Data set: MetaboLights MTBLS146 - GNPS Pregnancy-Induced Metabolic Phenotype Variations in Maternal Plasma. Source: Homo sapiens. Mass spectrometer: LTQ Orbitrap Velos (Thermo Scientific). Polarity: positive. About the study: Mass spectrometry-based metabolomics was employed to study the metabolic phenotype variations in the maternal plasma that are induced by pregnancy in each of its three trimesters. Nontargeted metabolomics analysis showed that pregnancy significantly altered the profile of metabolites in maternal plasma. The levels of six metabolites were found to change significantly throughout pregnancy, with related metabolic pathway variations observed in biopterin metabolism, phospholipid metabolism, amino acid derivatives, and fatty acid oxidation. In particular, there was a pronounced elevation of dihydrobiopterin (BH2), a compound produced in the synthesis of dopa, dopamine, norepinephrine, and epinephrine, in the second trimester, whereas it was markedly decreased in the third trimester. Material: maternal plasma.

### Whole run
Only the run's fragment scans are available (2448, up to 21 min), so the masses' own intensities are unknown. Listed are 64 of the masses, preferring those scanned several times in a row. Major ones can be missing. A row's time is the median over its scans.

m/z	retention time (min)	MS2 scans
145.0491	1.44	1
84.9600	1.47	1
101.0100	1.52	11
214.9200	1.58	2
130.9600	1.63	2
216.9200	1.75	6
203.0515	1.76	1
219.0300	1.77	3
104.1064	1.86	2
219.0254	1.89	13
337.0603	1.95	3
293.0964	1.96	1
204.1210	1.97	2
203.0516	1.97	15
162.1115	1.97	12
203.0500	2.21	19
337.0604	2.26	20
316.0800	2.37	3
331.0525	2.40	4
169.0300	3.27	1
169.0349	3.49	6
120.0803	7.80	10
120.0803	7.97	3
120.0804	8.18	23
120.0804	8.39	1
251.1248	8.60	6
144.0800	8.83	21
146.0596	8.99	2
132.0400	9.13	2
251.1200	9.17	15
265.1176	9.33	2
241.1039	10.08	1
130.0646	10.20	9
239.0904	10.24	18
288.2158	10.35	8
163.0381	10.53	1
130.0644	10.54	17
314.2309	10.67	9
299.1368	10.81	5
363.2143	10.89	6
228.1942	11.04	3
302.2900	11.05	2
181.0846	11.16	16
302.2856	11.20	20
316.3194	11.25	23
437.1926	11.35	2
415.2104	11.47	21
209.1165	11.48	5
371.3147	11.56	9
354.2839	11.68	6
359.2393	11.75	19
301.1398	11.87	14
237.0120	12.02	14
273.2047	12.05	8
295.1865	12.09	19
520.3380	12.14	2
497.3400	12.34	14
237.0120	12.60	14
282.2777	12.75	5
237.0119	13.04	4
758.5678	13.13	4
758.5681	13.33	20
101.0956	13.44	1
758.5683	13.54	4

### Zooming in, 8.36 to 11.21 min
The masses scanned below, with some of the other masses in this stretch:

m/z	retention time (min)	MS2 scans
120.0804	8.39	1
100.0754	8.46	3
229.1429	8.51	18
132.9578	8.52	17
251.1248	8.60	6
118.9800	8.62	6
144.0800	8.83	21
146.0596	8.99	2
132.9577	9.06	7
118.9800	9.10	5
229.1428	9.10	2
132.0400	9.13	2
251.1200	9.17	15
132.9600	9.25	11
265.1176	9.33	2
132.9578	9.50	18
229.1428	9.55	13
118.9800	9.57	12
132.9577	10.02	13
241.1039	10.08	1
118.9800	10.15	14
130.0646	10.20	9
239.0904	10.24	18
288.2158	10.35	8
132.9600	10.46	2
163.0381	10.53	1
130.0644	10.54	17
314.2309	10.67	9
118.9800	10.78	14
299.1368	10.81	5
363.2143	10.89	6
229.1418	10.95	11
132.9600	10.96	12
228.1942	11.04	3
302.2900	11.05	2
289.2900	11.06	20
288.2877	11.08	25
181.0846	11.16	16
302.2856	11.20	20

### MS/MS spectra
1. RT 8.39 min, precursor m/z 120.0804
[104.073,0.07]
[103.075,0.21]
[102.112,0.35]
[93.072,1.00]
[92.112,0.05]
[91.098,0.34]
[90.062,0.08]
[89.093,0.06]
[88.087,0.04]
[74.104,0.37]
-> Ion formula probably C8H10N+. A better scan would help confirm this. Much of the strong signal is not assigned to this ion.

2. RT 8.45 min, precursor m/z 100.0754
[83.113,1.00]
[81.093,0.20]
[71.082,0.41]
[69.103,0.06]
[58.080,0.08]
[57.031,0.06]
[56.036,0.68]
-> Ion formula probably C5H10NO+. Much of the strong signal is not assigned to this ion.

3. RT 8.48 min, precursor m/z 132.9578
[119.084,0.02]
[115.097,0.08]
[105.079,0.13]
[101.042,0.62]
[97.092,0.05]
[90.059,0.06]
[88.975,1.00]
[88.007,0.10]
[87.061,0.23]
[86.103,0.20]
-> Reads as inorganic or metal-containing ion. A better scan would help confirm this. Confidence 0.73.

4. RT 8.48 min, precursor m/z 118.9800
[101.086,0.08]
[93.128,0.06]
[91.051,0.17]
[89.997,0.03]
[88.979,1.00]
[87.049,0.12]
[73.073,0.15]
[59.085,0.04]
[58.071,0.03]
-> Reads as inorganic or metal-containing ion. A better scan would help confirm this. Confidence 0.78.

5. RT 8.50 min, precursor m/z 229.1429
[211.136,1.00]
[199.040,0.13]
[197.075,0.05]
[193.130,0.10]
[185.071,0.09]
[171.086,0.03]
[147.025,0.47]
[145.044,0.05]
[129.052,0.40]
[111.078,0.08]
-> Ion formula probably C12H21O4+. A better scan would help confirm this. Much of the strong signal is not assigned to this ion.

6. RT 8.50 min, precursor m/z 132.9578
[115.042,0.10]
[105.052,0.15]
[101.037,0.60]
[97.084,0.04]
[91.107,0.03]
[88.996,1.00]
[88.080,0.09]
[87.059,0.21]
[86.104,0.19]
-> Reads as inorganic or metal-containing ion. A better scan would help confirm this. Confidence 0.68.

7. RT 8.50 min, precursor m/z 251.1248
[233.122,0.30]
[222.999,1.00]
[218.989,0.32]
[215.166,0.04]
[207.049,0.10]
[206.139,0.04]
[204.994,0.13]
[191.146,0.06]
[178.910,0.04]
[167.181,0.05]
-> Ion formula probably C12H20NaO4+. This ion alone may not settle the call. Much of the strong signal is not assigned to this ion.

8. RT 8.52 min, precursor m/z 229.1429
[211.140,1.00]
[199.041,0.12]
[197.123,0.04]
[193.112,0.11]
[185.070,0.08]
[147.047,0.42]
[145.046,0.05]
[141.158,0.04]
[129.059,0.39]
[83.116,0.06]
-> Composition C12H21O4+; not identified further. A better scan would help confirm this. Much of the strong signal is not assigned to this ion.

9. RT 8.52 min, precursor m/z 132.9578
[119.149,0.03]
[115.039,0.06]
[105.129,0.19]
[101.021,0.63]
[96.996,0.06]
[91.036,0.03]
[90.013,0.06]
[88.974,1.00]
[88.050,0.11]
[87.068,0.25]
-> Reads as inorganic or metal-containing ion. A better scan would help confirm this. Confidence 0.72.

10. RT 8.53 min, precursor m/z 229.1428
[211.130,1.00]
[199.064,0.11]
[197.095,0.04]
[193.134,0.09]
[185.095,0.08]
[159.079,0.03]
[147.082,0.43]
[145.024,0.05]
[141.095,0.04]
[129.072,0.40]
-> Ion formula probably C12H21O4+. A better scan would help confirm this.

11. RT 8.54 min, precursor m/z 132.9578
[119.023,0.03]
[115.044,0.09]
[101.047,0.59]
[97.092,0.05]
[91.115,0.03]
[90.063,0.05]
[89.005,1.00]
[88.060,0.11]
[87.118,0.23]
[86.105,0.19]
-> Reads as inorganic or metal-containing ion. A better scan would help confirm this. Confidence 0.65.

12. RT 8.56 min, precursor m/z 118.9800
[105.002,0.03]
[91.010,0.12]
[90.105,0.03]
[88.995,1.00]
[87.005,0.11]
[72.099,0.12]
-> Reads as inorganic or metal-containing ion. A better scan would help confirm this. Confidence 0.78.

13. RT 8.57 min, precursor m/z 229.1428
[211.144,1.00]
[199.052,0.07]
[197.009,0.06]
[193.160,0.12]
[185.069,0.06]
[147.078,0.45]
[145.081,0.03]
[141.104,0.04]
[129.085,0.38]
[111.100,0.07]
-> Ion formula probably C12H21O4+. Much of the strong signal is not assigned to this ion.

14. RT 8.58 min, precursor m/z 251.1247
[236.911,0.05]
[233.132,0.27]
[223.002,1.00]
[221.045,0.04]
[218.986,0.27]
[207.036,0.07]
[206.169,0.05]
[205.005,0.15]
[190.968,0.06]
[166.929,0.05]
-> Ion formula probably C12H20NaO4+. This ion alone may not settle the call. Much of the strong signal is not assigned to this ion.

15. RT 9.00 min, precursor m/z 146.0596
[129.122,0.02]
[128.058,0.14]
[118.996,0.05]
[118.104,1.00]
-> Ion formula probably C9H8NO+. A better scan would help confirm this. Much of the strong signal is not assigned to this ion.

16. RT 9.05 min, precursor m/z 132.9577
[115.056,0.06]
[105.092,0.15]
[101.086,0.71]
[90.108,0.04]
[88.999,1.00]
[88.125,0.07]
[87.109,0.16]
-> Reads as inorganic or metal-containing ion. A better scan would help confirm this. Confidence 0.78.

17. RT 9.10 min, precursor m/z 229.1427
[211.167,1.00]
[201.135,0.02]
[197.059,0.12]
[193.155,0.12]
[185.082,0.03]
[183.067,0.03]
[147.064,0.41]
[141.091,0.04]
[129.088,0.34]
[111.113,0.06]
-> Ion formula probably C12H21O4+. A better scan would help confirm this. Much of the strong signal is not assigned to this ion.

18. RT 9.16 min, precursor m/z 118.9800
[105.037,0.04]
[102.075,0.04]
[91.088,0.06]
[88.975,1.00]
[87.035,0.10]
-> Reads as inorganic or metal-containing ion. A better scan would help confirm this. Confidence 0.78.

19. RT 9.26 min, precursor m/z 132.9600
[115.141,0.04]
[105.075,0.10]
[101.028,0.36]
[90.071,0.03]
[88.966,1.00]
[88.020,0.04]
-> Reads as inorganic or metal-containing ion. A better scan would help confirm this. Confidence 0.78.

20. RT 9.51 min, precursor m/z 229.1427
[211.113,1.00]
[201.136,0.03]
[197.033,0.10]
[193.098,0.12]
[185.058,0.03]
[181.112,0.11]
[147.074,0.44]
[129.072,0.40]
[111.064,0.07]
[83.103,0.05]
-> Ion formula probably C12H21O4+. A better scan would help confirm this. Much of the strong signal is not assigned to this ion.

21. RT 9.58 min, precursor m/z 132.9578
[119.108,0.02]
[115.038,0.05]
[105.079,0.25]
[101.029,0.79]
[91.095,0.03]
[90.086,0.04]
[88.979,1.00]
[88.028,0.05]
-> Reads as inorganic or metal-containing ion. A better scan would help confirm this. Confidence 0.66.

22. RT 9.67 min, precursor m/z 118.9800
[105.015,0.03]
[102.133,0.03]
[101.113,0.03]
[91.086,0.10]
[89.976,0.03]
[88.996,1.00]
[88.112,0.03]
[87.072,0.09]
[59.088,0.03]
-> Reads as inorganic or metal-containing ion. A better scan would help confirm this. Confidence 0.78.

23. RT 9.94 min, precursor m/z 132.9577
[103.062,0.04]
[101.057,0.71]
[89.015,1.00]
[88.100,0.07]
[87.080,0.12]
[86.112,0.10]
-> Reads as inorganic or metal-containing ion. A better scan would help confirm this. Confidence 0.74.

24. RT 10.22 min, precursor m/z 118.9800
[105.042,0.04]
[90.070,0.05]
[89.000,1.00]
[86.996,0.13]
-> Reads as inorganic or metal-containing ion. A better scan would help confirm this. Confidence 0.78.

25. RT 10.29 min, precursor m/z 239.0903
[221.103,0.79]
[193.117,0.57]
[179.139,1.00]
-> Ion formula probably C12H15O5+. A better scan would help confirm this. Much of the strong signal is not assigned to this ion.

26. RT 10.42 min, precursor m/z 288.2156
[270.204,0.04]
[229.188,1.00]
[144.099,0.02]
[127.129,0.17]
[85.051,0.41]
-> Ion formula probably C15H30NO4+. A better scan would help confirm this. Much of the strong signal is not assigned to this ion.

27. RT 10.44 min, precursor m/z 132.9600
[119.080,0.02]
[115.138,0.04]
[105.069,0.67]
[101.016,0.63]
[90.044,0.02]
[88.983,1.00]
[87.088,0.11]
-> Reads as inorganic or metal-containing ion. A better scan would help confirm this. Confidence 0.78.

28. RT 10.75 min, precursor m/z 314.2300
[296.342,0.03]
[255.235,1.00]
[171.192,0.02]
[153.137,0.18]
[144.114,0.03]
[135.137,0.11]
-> Ion formula probably C17H32NO4+. A better scan would help confirm this. Much of the strong signal is not assigned to this ion.

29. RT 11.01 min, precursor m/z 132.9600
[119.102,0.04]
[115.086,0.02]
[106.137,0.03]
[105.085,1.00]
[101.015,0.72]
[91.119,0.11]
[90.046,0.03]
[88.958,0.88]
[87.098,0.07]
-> Reads as inorganic or metal-containing ion. A better scan would help confirm this. Confidence 0.78.

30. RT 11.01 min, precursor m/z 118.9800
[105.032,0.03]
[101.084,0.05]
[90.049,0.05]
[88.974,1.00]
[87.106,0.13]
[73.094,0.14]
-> Reads as inorganic or metal-containing ion. A better scan would help confirm this. Confidence 0.78.

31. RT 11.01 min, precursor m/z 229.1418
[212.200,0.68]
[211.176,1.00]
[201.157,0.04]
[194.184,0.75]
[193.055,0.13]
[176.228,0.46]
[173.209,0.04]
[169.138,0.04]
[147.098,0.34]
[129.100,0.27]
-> Ion formula probably C12H21O4+. A better scan would help confirm this. Much of the strong signal is not assigned to this ion.

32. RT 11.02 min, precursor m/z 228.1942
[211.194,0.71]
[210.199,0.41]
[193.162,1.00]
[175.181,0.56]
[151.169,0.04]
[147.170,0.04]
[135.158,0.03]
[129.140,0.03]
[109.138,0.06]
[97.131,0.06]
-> Ion formula probably C13H26NO2+. A better scan would help confirm this. Much of the strong signal is not assigned to this ion.

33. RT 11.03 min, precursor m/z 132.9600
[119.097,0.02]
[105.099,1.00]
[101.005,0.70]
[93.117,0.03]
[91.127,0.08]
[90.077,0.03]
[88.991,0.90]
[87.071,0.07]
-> Reads as inorganic or metal-containing ion. A better scan would help confirm this. Confidence 0.78.

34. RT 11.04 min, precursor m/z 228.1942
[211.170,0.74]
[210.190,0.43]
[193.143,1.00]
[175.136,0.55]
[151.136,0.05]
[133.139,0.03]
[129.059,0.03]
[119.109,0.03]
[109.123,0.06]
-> Ion formula probably C13H26NO2+. A better scan would help confirm this. Much of the strong signal is not assigned to this ion.

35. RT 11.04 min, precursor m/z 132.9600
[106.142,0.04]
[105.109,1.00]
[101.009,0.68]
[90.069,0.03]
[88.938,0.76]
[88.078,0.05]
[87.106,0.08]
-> Reads as inorganic or metal-containing ion. A better scan would help confirm this. Confidence 0.78.

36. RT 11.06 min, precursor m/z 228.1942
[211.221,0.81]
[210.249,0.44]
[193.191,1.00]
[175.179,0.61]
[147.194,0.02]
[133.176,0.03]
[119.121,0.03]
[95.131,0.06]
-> Ion formula probably C13H26NO2+. A better scan would help confirm this. Much of the strong signal is not assigned to this ion.

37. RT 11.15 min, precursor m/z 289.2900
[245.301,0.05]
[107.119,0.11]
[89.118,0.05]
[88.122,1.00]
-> Ion formula probably C17H38NO2+. The selected precursor is its M+1 isotope peak.

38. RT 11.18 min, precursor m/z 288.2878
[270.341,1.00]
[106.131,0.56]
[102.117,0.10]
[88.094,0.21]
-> Ion formula probably C17H38NO2+. A better scan would help confirm this. Much of the strong signal is not assigned to this ion.

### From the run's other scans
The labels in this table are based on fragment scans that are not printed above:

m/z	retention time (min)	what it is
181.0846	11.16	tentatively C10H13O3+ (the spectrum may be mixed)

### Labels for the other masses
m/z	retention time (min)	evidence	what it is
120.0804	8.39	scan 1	tentatively C8H10N+ (the spectrum may be mixed)
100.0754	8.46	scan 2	tentatively C5H10NO+ (the spectrum may be mixed)
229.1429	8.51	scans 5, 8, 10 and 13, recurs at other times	tentatively C12H21O4+ (the spectrum may be mixed) (perhaps background, or a peak's tail)
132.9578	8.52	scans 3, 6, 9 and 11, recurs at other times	probably an inorganic or metal-containing ion (perhaps background, or a peak's tail)
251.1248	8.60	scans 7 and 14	tentatively C12H20NaO4+ (the spectrum may be mixed)
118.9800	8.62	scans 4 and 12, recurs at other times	probably an inorganic or metal-containing ion (perhaps background, or a peak's tail)
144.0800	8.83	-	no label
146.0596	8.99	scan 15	tentatively C9H8NO+ (the spectrum may be mixed)
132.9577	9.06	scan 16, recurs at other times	probably an inorganic or metal-containing ion (perhaps background, or a peak's tail)
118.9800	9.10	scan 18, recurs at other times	probably an inorganic or metal-containing ion (perhaps background, or a peak's tail)
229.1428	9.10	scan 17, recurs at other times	tentatively C12H21O4+ (the spectrum may be mixed) (perhaps background, or a peak's tail)
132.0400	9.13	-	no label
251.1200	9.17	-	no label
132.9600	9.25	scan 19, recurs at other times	probably an inorganic or metal-containing ion (perhaps background, or a peak's tail)
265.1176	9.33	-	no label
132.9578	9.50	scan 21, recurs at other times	probably an inorganic or metal-containing ion (perhaps background, or a peak's tail)
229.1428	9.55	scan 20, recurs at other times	tentatively C12H21O4+ (the spectrum may be mixed) (perhaps background, or a peak's tail)
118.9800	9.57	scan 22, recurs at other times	probably an inorganic or metal-containing ion (perhaps background, or a peak's tail)
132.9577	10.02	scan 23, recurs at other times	probably an inorganic or metal-containing ion (perhaps background, or a peak's tail)
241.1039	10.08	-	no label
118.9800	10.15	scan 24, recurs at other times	probably an inorganic or metal-containing ion (perhaps background, or a peak's tail)
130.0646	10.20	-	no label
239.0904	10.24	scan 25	tentatively C12H15O5+ (the spectrum may be mixed)
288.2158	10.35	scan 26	tentatively C15H30NO4+ (the spectrum may be mixed)
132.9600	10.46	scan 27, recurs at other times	probably an inorganic or metal-containing ion (perhaps background, or a peak's tail)
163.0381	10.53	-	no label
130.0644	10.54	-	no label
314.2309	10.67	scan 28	tentatively C17H32NO4+ (the spectrum may be mixed)
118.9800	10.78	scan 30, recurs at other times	probably an inorganic or metal-containing ion (perhaps background, or a peak's tail)
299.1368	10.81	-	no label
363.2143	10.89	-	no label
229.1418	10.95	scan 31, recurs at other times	tentatively C12H21O4+ (the spectrum may be mixed) (perhaps background, or a peak's tail)
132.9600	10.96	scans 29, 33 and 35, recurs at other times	probably an inorganic or metal-containing ion (perhaps background, or a peak's tail)
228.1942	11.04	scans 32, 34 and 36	tentatively C13H26NO2+ (the spectrum may be mixed)
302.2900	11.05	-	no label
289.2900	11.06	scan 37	perhaps an isotope peak of C17H38NO2+
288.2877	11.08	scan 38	tentatively C17H38NO2+ (the spectrum may be mixed)
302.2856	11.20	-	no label